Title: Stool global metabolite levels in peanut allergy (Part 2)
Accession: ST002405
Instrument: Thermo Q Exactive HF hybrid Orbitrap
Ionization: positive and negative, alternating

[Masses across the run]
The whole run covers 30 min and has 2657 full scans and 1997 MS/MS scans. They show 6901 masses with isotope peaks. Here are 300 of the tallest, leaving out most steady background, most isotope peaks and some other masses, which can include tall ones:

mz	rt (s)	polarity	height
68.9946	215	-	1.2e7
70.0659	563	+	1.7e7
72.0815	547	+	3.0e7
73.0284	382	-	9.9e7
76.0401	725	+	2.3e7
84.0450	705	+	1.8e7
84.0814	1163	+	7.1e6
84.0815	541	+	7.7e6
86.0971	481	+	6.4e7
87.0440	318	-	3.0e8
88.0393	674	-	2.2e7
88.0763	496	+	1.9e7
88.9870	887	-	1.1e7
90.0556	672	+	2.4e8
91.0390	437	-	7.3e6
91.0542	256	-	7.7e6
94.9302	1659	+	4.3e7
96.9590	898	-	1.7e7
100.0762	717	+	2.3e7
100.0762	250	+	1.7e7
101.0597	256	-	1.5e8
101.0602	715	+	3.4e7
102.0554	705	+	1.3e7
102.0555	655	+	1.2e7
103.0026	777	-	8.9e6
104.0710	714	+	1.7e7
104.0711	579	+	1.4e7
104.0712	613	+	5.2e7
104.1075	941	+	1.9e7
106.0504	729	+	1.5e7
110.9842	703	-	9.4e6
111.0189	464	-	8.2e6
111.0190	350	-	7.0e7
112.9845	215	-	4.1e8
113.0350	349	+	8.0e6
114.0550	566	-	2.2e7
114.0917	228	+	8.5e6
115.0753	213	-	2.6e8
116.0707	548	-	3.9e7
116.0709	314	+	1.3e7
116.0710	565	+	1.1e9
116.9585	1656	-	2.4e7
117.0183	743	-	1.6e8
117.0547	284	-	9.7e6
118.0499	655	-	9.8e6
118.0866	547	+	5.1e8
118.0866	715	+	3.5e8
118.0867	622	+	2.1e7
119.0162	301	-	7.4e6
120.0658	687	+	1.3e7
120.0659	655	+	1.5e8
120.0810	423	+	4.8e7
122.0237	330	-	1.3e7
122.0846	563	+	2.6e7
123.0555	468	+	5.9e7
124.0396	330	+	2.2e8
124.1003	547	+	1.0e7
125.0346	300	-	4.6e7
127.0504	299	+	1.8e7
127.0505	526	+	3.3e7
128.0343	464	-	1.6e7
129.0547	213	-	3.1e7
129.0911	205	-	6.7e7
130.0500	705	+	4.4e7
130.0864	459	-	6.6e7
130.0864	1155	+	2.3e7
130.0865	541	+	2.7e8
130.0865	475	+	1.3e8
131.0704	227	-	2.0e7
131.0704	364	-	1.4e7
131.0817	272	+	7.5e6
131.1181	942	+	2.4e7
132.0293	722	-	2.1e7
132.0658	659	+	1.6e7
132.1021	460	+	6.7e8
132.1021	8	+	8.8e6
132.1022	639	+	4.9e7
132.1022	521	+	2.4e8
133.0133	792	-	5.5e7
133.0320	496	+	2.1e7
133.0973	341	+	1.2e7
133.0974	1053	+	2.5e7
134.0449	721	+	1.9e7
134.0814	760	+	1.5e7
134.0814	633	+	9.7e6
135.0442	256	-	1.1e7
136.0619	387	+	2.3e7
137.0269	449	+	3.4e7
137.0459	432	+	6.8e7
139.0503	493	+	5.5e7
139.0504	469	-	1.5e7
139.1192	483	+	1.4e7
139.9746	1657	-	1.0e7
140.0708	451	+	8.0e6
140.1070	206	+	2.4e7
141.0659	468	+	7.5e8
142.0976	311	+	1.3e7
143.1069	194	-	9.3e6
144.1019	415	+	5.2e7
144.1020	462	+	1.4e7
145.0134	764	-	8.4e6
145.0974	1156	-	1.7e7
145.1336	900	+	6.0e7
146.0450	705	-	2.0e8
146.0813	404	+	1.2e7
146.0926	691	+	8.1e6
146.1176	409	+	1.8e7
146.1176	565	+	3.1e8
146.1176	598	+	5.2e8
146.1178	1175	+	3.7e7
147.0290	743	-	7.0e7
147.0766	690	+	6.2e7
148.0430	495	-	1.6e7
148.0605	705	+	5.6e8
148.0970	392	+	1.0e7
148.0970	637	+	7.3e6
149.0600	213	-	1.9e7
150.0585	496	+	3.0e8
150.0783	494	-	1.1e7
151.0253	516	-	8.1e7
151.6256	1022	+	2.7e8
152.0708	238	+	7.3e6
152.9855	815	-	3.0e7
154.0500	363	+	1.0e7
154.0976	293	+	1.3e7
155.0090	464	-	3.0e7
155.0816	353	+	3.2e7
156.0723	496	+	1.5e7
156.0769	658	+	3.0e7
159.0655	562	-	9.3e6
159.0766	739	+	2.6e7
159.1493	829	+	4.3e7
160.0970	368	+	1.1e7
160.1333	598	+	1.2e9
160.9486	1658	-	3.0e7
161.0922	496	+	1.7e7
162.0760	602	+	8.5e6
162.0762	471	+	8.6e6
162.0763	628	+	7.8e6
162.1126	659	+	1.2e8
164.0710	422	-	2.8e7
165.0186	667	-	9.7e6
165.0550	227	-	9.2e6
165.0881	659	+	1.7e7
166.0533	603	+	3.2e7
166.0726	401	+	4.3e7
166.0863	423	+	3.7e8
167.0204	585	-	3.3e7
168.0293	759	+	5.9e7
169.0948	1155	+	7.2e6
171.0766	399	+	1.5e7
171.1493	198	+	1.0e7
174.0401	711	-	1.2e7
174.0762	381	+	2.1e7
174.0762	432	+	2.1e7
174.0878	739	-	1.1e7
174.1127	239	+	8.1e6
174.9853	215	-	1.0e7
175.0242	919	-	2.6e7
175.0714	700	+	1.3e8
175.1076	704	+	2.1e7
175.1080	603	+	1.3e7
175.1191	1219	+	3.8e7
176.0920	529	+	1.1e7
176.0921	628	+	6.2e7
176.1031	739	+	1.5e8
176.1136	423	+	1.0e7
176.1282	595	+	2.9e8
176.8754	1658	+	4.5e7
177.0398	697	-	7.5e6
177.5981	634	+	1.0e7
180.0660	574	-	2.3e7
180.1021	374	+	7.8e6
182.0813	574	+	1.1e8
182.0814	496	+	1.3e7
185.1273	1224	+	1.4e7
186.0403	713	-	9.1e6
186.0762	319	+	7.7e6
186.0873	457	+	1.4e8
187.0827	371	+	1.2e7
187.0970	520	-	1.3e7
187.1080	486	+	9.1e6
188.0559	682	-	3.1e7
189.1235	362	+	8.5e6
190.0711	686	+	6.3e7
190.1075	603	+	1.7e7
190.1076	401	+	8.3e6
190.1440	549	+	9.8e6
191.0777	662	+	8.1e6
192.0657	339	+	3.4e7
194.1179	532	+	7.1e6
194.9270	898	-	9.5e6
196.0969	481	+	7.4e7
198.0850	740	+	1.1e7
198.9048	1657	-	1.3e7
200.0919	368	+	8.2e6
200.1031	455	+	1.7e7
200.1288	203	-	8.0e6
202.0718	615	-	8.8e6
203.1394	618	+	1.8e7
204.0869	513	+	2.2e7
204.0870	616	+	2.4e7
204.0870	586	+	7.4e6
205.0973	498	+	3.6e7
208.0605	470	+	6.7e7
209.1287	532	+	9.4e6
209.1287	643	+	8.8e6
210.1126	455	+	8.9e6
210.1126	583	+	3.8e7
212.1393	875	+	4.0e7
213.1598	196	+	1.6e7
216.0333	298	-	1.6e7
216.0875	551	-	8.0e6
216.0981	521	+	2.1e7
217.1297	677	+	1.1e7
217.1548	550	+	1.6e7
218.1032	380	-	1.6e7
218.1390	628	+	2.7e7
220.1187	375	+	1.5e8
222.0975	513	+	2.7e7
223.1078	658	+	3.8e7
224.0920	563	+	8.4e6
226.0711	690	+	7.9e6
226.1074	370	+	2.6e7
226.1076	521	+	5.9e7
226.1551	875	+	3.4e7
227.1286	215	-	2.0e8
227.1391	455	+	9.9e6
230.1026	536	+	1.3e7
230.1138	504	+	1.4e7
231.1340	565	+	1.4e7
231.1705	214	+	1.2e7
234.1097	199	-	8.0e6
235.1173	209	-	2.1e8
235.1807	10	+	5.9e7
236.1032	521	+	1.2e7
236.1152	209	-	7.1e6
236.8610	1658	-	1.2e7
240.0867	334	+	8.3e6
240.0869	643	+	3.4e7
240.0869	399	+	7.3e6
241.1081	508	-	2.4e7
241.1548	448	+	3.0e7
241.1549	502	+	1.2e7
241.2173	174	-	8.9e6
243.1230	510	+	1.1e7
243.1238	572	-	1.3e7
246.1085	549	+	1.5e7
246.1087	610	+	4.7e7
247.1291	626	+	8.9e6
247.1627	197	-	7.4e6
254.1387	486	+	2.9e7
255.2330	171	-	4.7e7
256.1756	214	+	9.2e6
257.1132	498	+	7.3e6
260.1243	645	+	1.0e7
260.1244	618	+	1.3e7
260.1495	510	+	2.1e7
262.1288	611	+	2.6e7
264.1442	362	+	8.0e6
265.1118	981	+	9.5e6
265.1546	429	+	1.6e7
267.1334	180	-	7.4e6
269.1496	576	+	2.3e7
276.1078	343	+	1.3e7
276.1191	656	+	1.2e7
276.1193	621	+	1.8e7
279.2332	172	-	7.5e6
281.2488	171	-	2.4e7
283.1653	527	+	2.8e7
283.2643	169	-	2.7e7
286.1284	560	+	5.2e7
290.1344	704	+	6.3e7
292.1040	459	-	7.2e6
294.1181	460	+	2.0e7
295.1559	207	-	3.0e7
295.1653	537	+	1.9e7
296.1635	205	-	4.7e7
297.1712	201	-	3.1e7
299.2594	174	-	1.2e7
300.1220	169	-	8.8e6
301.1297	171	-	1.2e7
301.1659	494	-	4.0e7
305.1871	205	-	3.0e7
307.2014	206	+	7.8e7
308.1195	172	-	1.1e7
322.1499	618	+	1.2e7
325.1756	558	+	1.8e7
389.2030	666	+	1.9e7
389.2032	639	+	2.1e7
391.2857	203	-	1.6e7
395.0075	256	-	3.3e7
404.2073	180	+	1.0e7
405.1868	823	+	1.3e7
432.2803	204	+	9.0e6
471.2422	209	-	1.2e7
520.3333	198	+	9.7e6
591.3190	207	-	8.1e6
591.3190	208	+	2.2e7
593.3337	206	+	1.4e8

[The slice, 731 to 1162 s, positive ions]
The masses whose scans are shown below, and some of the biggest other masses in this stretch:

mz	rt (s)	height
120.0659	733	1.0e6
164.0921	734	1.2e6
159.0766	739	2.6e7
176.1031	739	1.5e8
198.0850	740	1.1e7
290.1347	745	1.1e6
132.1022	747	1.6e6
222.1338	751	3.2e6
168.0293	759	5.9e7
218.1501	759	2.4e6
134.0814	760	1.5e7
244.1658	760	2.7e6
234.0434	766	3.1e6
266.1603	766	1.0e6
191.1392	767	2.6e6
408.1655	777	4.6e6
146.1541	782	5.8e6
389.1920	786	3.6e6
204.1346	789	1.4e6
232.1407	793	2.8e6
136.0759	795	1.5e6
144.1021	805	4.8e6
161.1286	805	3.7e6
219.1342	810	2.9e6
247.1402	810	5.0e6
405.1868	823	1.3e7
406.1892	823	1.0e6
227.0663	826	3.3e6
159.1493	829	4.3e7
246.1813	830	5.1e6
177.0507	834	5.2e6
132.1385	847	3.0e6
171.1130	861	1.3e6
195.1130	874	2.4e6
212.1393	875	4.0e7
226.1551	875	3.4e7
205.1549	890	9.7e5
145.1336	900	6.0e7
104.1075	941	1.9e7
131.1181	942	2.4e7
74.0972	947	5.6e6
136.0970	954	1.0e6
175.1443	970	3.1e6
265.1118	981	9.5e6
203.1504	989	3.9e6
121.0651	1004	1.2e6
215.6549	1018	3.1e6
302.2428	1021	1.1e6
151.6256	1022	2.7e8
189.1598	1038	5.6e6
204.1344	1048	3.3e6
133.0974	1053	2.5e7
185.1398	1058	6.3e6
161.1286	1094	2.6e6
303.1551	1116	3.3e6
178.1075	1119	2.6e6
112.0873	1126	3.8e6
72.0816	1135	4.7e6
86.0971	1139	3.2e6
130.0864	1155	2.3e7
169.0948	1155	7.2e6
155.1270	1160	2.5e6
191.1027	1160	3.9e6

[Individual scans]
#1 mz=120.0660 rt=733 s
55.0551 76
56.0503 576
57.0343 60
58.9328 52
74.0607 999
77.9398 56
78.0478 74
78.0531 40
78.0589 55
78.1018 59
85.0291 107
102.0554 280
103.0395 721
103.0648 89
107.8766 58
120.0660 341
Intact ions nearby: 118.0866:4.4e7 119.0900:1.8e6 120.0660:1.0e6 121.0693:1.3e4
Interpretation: Ion formula C4H10NO3+; adduct and structure open.
Peak assignments: m/z 56.0503 C3H6N+ loss of CH2O2 + H2O; m/z 57.0343 C3H5O+ loss of CH5NO2; m/z 74.0607 C3H8NO+ loss of CH2O2; m/z 85.0291 C4H5O2+ loss of H2O + NH3; m/z 102.0554 C4H8NO2+ loss of H2O; m/z 103.0395 C4H7O3+ loss of NH3; m/z 120.0660 C4H10NO3+ precursor
Possible structures for C4H9NO3 [M+H]+ (probability): 2-hydroxy-4-aminobutanoate, NCCC(O)C(=O)O: 0.10; not listed: 0.90

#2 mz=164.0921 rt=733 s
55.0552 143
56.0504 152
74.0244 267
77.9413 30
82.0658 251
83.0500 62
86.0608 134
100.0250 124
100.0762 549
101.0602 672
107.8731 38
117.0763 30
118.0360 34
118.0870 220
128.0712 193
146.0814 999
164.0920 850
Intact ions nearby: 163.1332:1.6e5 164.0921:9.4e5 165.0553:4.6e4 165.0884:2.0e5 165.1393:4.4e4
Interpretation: C6H14NO4+; most likely C6H13NO4 as [M+H]+. No structure assigned. Class: Carboxylic acids and derivatives.
Peak assignments: m/z 55.0552 C4H7+; m/z 56.0504 C3H6N+; m/z 74.0244 C2H4NO2+ loss of C4H10O2; m/z 82.0658 C5H8N+; m/z 83.0500 C5H7O+; m/z 86.0608 C4H8NO+ loss of C2H6O3; m/z 100.0762 C5H10NO+ loss of CH2O2 + H2O; m/z 101.0602 C5H9O2+ loss of CH5NO2; m/z 118.0870 C5H12NO2+ loss of CH2O2; m/z 128.0712 C6H10NO2+ loss of 2 H2O; m/z 146.0814 C6H12NO3+ loss of H2O; m/z 164.0920 C6H14NO4+ precursor
Possible structures for C6H13NO4 [M+H]+ (probability): 2-amino-5,6-dihydroxyhexanoic acid, NC(CCC(O)CO)C(=O)O: 0.15; 2-amino-6,6-dihydroxyhexanoic acid, NC(CCCC(O)O)C(=O)O: 0.06; not listed: 0.79

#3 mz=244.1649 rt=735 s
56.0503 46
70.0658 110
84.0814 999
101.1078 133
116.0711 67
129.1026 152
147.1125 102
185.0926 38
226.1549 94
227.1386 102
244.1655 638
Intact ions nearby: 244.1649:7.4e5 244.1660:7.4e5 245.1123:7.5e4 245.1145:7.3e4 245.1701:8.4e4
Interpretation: Tentatively Lysylproline, NCCCCC(N)C(=O)N1CCCC1C(=O)O or a related isomer (C11H21N3O3, [M+H]+). Class: Carboxylic acids and derivatives. The spectrum may be mixed.
Peak assignments: m/z 56.0503 C3H6N+; m/z 70.0658 C4H8N+; m/z 84.0814 C5H10N+; m/z 101.1078 C5H13N2+; m/z 116.0711 C5H10NO2+; m/z 129.1026 C6H13N2O+; m/z 147.1125 C6H15N2O2+ loss of C5H7NO; m/z 226.1549 C11H20N3O2+ loss of H2O; m/z 227.1386 C11H19N2O3+ loss of NH3; m/z 244.1655 C11H22N3O3+ precursor

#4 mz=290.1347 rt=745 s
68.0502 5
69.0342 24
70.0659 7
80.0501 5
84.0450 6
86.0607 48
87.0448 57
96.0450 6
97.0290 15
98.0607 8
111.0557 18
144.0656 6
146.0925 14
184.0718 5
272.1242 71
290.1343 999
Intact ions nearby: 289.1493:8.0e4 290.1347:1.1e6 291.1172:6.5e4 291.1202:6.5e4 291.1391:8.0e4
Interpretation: Tentative composition C11H20N3O6+.
Peak assignments: m/z 68.0502 C4H6N+; m/z 69.0342 C4H5O+; m/z 70.0659 C4H8N+; m/z 80.0501 C5H6N+; m/z 84.0450 C4H6NO+; m/z 86.0607 C4H8NO+; m/z 87.0448 C4H7O2+; m/z 96.0450 C5H6NO+; m/z 97.0290 C5H5O2+; m/z 98.0607 C5H8NO+; m/z 111.0557 C5H7N2O+; m/z 144.0656 C6H10NO3+; m/z 146.0925 C5H12N3O2+; m/z 184.0718 C7H10N3O3+; m/z 272.1242 C11H18N3O5+ loss of H2O; m/z 290.1343 C11H20N3O6+ precursor

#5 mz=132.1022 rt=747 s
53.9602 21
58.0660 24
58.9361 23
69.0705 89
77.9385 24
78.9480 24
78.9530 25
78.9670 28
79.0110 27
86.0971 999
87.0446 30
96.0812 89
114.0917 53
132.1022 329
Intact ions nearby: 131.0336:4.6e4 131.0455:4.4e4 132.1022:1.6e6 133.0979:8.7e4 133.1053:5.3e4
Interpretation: Tentatively Isoleucine, CCC(C)C(N)C(=O)O or a related isomer (C6H13NO2, [M+H]+). Class: Carboxylic acids and derivatives.
Peak assignments: m/z 69.0705 C5H9+ loss of CH5NO2; m/z 86.0971 C5H12N+ loss of CH2O2; m/z 96.0812 C6H10N+ loss of 2 H2O; m/z 114.0917 C6H12NO+ loss of H2O; m/z 132.1022 C6H14NO2+ precursor
Possible structures for C6H13NO2 [M+H]+ (probability): Isoleucine, CCC(C)C(N)C(=O)O: 0.26; Leucine, CC(C)CC(N)C(=O)O: 0.09; Norleucine, CCCCC(N)C(=O)O: 0.03; not listed: 0.62

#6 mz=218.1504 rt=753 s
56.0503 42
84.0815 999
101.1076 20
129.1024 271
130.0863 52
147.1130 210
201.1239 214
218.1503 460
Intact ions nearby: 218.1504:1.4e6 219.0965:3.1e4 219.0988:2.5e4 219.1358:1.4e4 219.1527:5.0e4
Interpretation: Ion formula C9H20N3O3+; adduct and structure open. Class: Carboxylic acids and derivatives.
Peak assignments: m/z 56.0503 C3H6N+; m/z 84.0815 C5H10N+; m/z 129.1024 C6H13N2O+ loss of C3H7NO2; m/z 130.0863 C6H12NO2+ loss of C3H8N2O; m/z 147.1130 C6H15N2O2+ loss of C3H5NO; m/z 201.1239 C9H17N2O3+ loss of NH3; m/z 218.1503 C9H20N3O3+ precursor

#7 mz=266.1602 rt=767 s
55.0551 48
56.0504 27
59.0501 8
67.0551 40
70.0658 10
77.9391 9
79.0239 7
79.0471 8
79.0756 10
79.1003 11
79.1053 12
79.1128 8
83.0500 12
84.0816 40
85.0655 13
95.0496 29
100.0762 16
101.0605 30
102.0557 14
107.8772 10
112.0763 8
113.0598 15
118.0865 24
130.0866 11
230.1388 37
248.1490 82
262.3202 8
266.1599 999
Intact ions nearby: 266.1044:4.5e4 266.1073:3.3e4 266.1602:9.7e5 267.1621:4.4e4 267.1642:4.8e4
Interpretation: C11H24NO6+; most likely C11H23NO6 as [M+H]+. No structure assigned.
Peak assignments: m/z 55.0551 C4H7+; m/z 56.0504 C3H6N+; m/z 59.0501 C3H7O+; m/z 67.0551 C5H7+; m/z 70.0658 C4H8N+; m/z 83.0500 C5H7O+; m/z 84.0816 C5H10N+; m/z 85.0655 C5H9O+; m/z 95.0496 C6H7O+; m/z 100.0762 C5H10NO+; m/z 101.0605 C5H9O2+; m/z 102.0557 C4H8NO2+; m/z 112.0763 C6H10NO+; m/z 113.0598 C6H9O2+; m/z 118.0865 C5H12NO2+; m/z 130.0866 C6H12NO2+; m/z 230.1388 C11H20NO4+ loss of 2 H2O; m/z 248.1490 C11H22NO5+ loss of H2O; m/z 266.1599 C11H24NO6+ precursor

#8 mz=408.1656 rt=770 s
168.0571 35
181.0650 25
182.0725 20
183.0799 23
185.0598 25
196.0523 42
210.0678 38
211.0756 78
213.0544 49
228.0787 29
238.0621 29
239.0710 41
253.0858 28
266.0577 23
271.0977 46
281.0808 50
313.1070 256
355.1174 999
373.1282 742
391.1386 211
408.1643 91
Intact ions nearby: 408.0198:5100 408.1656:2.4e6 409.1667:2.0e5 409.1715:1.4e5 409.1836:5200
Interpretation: C20H26NO8+; most likely C20H22O8 as [M+NH4]+. No structure assigned.
Peak assignments: m/z 211.0756 C14H11O2+; m/z 213.0544 C13H9O3+; m/z 271.0977 C16H15O4+; m/z 281.0808 C17H13O4+; m/z 313.1070 C18H17O5+; m/z 355.1174 C20H19O6+ loss of 2 H2O + NH3; m/z 373.1282 C20H21O7+ loss of H2O + NH3; m/z 391.1386 C20H23O8+ loss of NH3; m/z 408.1643 C20H26NO8+ precursor
Possible structures for C20H22O8 [M+NH4]+ (probability): COc1cc(CCC(=O)O)cc(-c2cc(CCC(=O)O)cc(OC)c2O)c1O: 0.45; COc1ccc(-c2c(C(=O)O)cc(OC)c(OC)c2OC)c(CCC(=O)O)c1: 0.05; not listed: 0.50

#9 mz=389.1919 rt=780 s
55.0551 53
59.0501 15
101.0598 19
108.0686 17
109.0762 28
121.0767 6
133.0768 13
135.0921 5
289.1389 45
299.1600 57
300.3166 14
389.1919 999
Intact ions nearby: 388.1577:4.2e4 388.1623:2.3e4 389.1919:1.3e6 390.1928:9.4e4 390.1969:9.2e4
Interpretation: Tentative formulas, best first: C17H29N2O8+, score 0.74. If right, neutral C17H28N2O8, [M+H]+. If C17H29N2O8+: assigned ions: 299.1600 C14H23N2O5+, 289.1389 C12H21N2O6+, 135.0921 C8H11N2+, 133.0768 C8H9N2+, 121.0767 C7H9N2+, 109.0762 C6H9N2+, 101.0598 C5H9O2+, 59.0501 C3H7O+, 55.0551 C4H7+.

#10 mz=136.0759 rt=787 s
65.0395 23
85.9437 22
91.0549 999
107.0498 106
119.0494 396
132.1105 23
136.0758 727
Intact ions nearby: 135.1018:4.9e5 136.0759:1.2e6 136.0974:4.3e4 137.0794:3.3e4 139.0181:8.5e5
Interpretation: Ion formula C8H10NO+; adduct and structure open.
Peak assignments: m/z 91.0549 C7H7+ loss of CH3NO; m/z 107.0498 C7H7O+ loss of CH3N; m/z 119.0494 C8H7O+ loss of NH3; m/z 136.0758 C8H10NO+ precursor

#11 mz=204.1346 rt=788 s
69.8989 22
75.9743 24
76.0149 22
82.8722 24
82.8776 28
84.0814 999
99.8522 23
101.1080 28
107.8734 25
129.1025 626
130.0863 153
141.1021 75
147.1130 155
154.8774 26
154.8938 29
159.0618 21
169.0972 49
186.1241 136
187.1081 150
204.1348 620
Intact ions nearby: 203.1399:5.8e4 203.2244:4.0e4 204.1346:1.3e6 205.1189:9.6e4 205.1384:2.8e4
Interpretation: Tentatively GK dipeptide, NCCCCC(NC(=O)CN)C(=O)O or a related isomer (C8H17N3O3, [M+H]+). Class: Carboxylic acids and derivatives.
Peak assignments: m/z 84.0814 C5H10N+; m/z 129.1025 C6H13N2O+ loss of C2H5NO2; m/z 130.0863 C6H12NO2+ loss of C2H6N2O; m/z 141.1021 C7H13N2O+ loss of CH5NO2; m/z 147.1130 C6H15N2O2+ loss of C2H3NO; m/z 169.0972 C8H13N2O2+ loss of H2O + NH3; m/z 186.1241 C8H16N3O2+ loss of H2O; m/z 187.1081 C8H15N2O3+ loss of NH3; m/z 204.1348 C8H18N3O3+ precursor

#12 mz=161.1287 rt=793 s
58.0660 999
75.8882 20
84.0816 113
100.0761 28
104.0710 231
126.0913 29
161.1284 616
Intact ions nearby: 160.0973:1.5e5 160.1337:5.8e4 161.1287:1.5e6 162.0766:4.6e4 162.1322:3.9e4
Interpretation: Ion formula C7H17N2O2+; adduct and structure open. Class: Carboxylic acids and derivatives.
Peak assignments: m/z 58.0660 C3H8N+; m/z 84.0816 C5H10N+ loss of C2H7NO2; m/z 104.0710 C4H10NO2+ loss of C3H7N; m/z 161.1284 C7H17N2O2+ precursor

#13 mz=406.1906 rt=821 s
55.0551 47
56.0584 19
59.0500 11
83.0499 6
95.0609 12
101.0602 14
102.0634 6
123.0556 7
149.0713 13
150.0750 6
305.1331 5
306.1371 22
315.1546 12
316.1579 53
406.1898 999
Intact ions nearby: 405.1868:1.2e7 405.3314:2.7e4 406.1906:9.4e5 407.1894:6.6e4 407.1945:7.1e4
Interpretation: Low-mass fragments fit 123.0556 C6H7N2O+, 101.0602 C5H9O2+, 95.0609 C5H7N2+, 83.0499 C5H7O+, 59.0500 C3H7O+, 55.0551 C4H7+.

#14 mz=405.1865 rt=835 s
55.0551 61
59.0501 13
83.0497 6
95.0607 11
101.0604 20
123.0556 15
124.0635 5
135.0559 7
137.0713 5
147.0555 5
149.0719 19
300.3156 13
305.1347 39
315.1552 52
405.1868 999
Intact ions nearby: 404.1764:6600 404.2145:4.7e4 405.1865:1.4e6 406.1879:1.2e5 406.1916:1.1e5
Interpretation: Tentative formulas, best first: C17H29N2O9+, score 0.74. If C17H29N2O9+: fragments: 315.1552 C14H23N2O6+, 305.1347 C12H21N2O7+, 149.0719 C8H9N2O+, 147.0555 C8H7N2O+, 137.0713 C7H9N2O+, 135.0559 C7H7N2O+, 123.0556 C6H7N2O+, 101.0604 C5H9O2+, 95.0607 C5H7N2+, 83.0497 C5H7O+, 59.0501 C3H7O+, 55.0551 C4H7+.

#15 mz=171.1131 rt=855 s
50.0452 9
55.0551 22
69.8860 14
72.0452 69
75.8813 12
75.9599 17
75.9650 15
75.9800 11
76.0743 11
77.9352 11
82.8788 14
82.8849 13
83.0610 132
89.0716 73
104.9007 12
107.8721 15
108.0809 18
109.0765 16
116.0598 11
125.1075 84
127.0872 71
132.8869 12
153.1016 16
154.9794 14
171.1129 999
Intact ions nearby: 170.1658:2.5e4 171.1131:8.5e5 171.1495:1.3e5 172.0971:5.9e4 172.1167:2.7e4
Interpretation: Ion formula C8H15N2O2+; adduct and structure open.
Peak assignments: m/z 55.0551 C4H7+; m/z 72.0452 C3H6NO+ loss of C5H9NO; m/z 83.0610 C4H7N2+ loss of C4H8O2; m/z 89.0716 C3H9N2O+ loss of C5H6O; m/z 108.0809 C7H10N+ loss of CH5NO2; m/z 109.0765 C6H9N2+ loss of C2H6O2; m/z 125.1075 C7H13N2+ loss of CH2O2; m/z 127.0872 C6H11N2O+ loss of C2H4O; m/z 153.1016 C8H13N2O+ loss of H2O; m/z 171.1129 C8H15N2O2+ precursor

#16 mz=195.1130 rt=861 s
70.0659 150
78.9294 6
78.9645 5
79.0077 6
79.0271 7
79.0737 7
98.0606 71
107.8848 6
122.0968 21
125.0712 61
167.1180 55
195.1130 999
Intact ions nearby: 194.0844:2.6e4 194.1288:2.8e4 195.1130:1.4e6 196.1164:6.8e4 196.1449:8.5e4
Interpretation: Ion formula C10H15N2O2+; adduct and structure open. Class: Carboxylic acids and derivatives.
Peak assignments: m/z 70.0659 C4H8N+; m/z 98.0606 C5H8NO+ loss of C5H7NO; m/z 122.0968 C8H12N+ loss of C2H3NO2; m/z 125.0712 C6H9N2O+ loss of C4H6O; m/z 167.1180 C9H15N2O+ loss of CO; m/z 195.1130 C10H15N2O2+ precursor

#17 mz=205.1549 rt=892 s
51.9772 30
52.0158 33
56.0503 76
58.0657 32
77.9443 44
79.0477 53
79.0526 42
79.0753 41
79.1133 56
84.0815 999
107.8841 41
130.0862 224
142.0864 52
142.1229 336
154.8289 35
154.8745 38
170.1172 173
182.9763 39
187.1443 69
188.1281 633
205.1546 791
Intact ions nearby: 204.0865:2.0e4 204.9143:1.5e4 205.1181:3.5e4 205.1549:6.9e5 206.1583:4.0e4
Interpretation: C9H21N2O3+; most likely C9H20N2O3 as [M+H]+. No structure assigned. Class: Carboxylic acids and derivatives.
Peak assignments: m/z 56.0503 C3H6N+; m/z 84.0815 C5H10N+; m/z 130.0862 C6H12NO2+ loss of C3H9NO; m/z 142.0864 C7H12NO2+; m/z 142.1229 C8H16NO+ loss of CH5NO2; m/z 170.1172 C9H16NO2+ loss of H2O + NH3; m/z 187.1443 C9H19N2O2+ loss of H2O; m/z 188.1281 C9H18NO3+ loss of NH3; m/z 205.1546 C9H21N2O3+ precursor

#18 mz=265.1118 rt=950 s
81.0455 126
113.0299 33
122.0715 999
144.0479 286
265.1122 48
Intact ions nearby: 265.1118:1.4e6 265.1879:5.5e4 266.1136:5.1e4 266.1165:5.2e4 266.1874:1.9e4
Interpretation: Ion formula C12H17N4OS+; adduct and structure open. Class: Diazines.
Peak assignments: m/z 81.0455 C4H5N2+; m/z 122.0715 C6H8N3+; m/z 144.0479 C6H10NOS+; m/z 265.1122 C12H17N4OS+ precursor

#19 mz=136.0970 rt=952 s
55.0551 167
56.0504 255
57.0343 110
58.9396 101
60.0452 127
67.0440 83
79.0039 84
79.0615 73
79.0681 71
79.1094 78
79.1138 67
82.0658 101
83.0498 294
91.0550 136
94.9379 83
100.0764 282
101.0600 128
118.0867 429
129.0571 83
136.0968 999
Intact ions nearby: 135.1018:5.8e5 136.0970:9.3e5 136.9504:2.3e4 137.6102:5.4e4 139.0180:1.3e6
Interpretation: C5H14NO3+; most likely C5H13NO3 as [M+H]+. No structure assigned.
Peak assignments: m/z 55.0551 C4H7+; m/z 56.0504 C3H6N+; m/z 57.0343 C3H5O+; m/z 60.0452 C2H6NO+ loss of C3H8O2; m/z 82.0658 C5H8N+ loss of 3 H2O; m/z 83.0498 C5H7O+ loss of 2 H2O + NH3; m/z 100.0764 C5H10NO+ loss of 2 H2O; m/z 101.0600 C5H9O2+ loss of H2O + NH3; m/z 118.0867 C5H12NO2+ loss of H2O; m/z 136.0968 C5H14NO3+ precursor
Possible structures for C5H13NO3 [M+H]+ (probability): 4-aminopentane-1,2,3-triol, CC(N)C(O)C(O)CO: 0.06; 1-aminopentane-2,3,4-triol, CC(O)C(O)C(O)CN: 0.04; 3-aminopentane-1,2,4-triol, CC(O)C(N)C(O)CO: 0.04; 2-aminopentane-1,3,4-triol, CC(O)C(O)C(N)CO: 0.04; not listed: 0.82

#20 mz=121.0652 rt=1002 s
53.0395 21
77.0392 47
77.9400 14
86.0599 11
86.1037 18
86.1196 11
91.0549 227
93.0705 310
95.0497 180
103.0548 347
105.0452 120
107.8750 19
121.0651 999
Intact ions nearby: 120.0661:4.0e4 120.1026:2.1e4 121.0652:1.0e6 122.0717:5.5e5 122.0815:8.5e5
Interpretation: Ion formula C8H9O+; adduct and structure open.
Peak assignments: m/z 53.0395 C4H5+ loss of C4H4O; m/z 77.0392 C6H5+ loss of C2H4O; m/z 91.0549 C7H7+ loss of CH2O; m/z 93.0705 C7H9+ loss of CO; m/z 95.0497 C6H7O+ loss of C2H2; m/z 103.0548 C8H7+ loss of H2O; m/z 121.0651 C8H9O+ precursor

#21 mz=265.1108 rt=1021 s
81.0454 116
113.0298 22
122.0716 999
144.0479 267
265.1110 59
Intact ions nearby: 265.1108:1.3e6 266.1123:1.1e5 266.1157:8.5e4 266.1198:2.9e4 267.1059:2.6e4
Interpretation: Ion formula C12H17N4OS+; adduct and structure open. Class: Diazines.
Peak assignments: m/z 81.0454 C4H5N2+; m/z 122.0716 C6H8N3+; m/z 144.0479 C6H10NOS+; m/z 265.1110 C12H17N4OS+ precursor

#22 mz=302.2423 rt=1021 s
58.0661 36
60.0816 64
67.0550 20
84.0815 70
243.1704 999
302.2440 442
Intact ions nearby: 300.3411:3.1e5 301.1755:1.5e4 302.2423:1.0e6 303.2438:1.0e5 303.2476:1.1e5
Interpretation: Ion formula C15H32N3O3+; adduct and structure open. Class: Carboxylic acids and derivatives.
Peak assignments: m/z 60.0816 C3H10N+; m/z 84.0815 C5H10N+; m/z 243.1704 C12H23N2O3+ loss of C3H9N; m/z 302.2440 C15H32N3O3+ precursor

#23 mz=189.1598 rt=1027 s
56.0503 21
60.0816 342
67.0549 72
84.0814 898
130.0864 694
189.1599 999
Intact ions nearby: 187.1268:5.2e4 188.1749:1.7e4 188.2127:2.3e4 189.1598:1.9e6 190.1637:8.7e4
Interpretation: [M+H]+ of Nepsilon,nepsilon,nepsilon-trimethyllysine (C9H20N2O2); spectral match. C[N+](C)(C)CCCCC(N)C(=O)[O-] Regioisomers cannot be ruled out by MS2. Class: Organic acids and derivatives / Carboxylic acids and derivatives.
Peak assignments: m/z 56.0503 C3H6N+; m/z 60.0816 C3H10N+ protonated trimethylamine; m/z 67.0549 C5H7+; m/z 84.0814 C5H10N+; m/z 130.0864 C6H12NO2+ loss of C3H9N; m/z 189.1599 C9H21N2O2+ precursor

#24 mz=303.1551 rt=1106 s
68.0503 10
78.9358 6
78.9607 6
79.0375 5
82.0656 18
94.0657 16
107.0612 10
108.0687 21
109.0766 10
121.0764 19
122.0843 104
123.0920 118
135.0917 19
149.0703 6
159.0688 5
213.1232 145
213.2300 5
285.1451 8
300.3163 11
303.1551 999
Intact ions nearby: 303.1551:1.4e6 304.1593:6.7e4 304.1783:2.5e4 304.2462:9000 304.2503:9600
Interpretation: Tentative composition C13H23N2O6+.
Peak assignments: m/z 68.0503 C4H6N+; m/z 82.0656 C5H8N+; m/z 94.0657 C6H8N+; m/z 107.0612 C6H7N2+; m/z 108.0687 C6H8N2+•; m/z 109.0766 C6H9N2+; m/z 121.0764 C7H9N2+; m/z 122.0843 C7H10N2+•; m/z 123.0920 C7H11N2+; m/z 135.0917 C8H11N2+; m/z 149.0703 C8H9N2O+; m/z 213.1232 C10H17N2O3+ loss of C3H6O3; m/z 285.1451 C13H21N2O5+ loss of H2O; m/z 303.1551 C13H23N2O6+ precursor
Possible structures for C13H22N2O6 [M+H]+ (probability): CC(c1cnc(CC(O)C(O)CO)cn1)C(O)C(O)CO: 0.21; CC(C(O)CO)C(O)c1cnc(CC(O)C(O)CO)cn1: 0.07; CC(Cc1cnc(C(O)C(O)C(O)CO)cn1)C(O)CO: 0.06; not listed: 0.66

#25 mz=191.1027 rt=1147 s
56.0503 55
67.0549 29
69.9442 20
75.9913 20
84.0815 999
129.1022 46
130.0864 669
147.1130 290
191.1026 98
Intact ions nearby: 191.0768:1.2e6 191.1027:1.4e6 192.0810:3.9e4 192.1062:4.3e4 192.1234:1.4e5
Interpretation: Ion formula C7H15N2O4+; adduct and structure open. Class: Carboxylic acids and derivatives.
Peak assignments: m/z 56.0503 C3H6N+; m/z 84.0815 C5H10N+; m/z 129.1022 C6H13N2O+ loss of CH2O3; m/z 130.0864 C6H12NO2+ loss of CH3NO2; m/z 147.1130 C6H15N2O2+ loss of CO2; m/z 191.1026 C7H15N2O4+ precursor
Possible structures for C7H14N2O4 [M+H]+ (probability): 6-amino-2-(carboxyamino)hexanoic acid, NCCCCC(NC(=O)O)C(=O)O: 0.24; Lysine Nz-Carboxylic Acid, NC(CCCCNC(=O)O)C(=O)O: 0.13; not listed: 0.63

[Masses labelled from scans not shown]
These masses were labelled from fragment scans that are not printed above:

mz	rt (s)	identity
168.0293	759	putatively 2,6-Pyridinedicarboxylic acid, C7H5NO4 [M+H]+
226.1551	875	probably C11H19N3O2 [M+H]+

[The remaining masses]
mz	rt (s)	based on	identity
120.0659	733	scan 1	C4H10NO3+
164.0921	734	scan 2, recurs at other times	probably C6H13NO4 [M+H]+ (perhaps background, or a peak's tail)
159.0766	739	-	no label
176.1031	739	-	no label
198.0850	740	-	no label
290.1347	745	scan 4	tentatively C11H20N3O6+
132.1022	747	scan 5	tentatively Isoleucine or an isomer, C6H13NO2 [M+H]+
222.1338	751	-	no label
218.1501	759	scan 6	C9H20N3O3+
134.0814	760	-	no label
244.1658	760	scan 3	tentatively Lysylproline or an isomer, C11H21N3O3 [M+H]+ (the spectrum may be mixed)
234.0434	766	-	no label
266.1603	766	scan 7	probably C11H23NO6 [M+H]+
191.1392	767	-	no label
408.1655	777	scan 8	probably C20H22O8 [M+NH4]+
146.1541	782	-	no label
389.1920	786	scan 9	no label
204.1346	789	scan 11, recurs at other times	tentatively GK dipeptide or an isomer, C8H17N3O3 [M+H]+ (perhaps background, or a peak's tail)
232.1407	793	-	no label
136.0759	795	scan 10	C8H10NO+
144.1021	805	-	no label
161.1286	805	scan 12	C7H17N2O2+
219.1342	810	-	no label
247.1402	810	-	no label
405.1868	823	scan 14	no label
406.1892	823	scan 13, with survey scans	probably an isotope peak of 405.1868
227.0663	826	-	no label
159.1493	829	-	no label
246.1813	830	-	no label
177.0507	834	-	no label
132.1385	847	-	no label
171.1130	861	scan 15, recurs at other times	C8H15N2O2+ (perhaps background, or a peak's tail)
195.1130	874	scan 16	C10H15N2O2+
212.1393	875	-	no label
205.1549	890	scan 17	probably C9H20N2O3 [M+H]+
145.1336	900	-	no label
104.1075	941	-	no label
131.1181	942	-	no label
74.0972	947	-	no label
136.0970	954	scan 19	probably C5H13NO3 [M+H]+
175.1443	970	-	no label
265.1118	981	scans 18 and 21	C12H17N4OS+
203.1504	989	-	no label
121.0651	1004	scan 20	C8H9O+
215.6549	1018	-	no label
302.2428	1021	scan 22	C15H32N3O3+
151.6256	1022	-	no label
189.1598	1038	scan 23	putatively Nepsilon,nepsilon,nepsilon-trimethyllysine, C9H20N2O2 [M+H]+
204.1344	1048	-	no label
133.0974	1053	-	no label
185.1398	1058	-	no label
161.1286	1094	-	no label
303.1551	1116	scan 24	tentatively C13H23N2O6+
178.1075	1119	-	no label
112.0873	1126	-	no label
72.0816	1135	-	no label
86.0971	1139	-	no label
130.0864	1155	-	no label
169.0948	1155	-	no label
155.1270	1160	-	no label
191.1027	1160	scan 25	C7H15N2O4+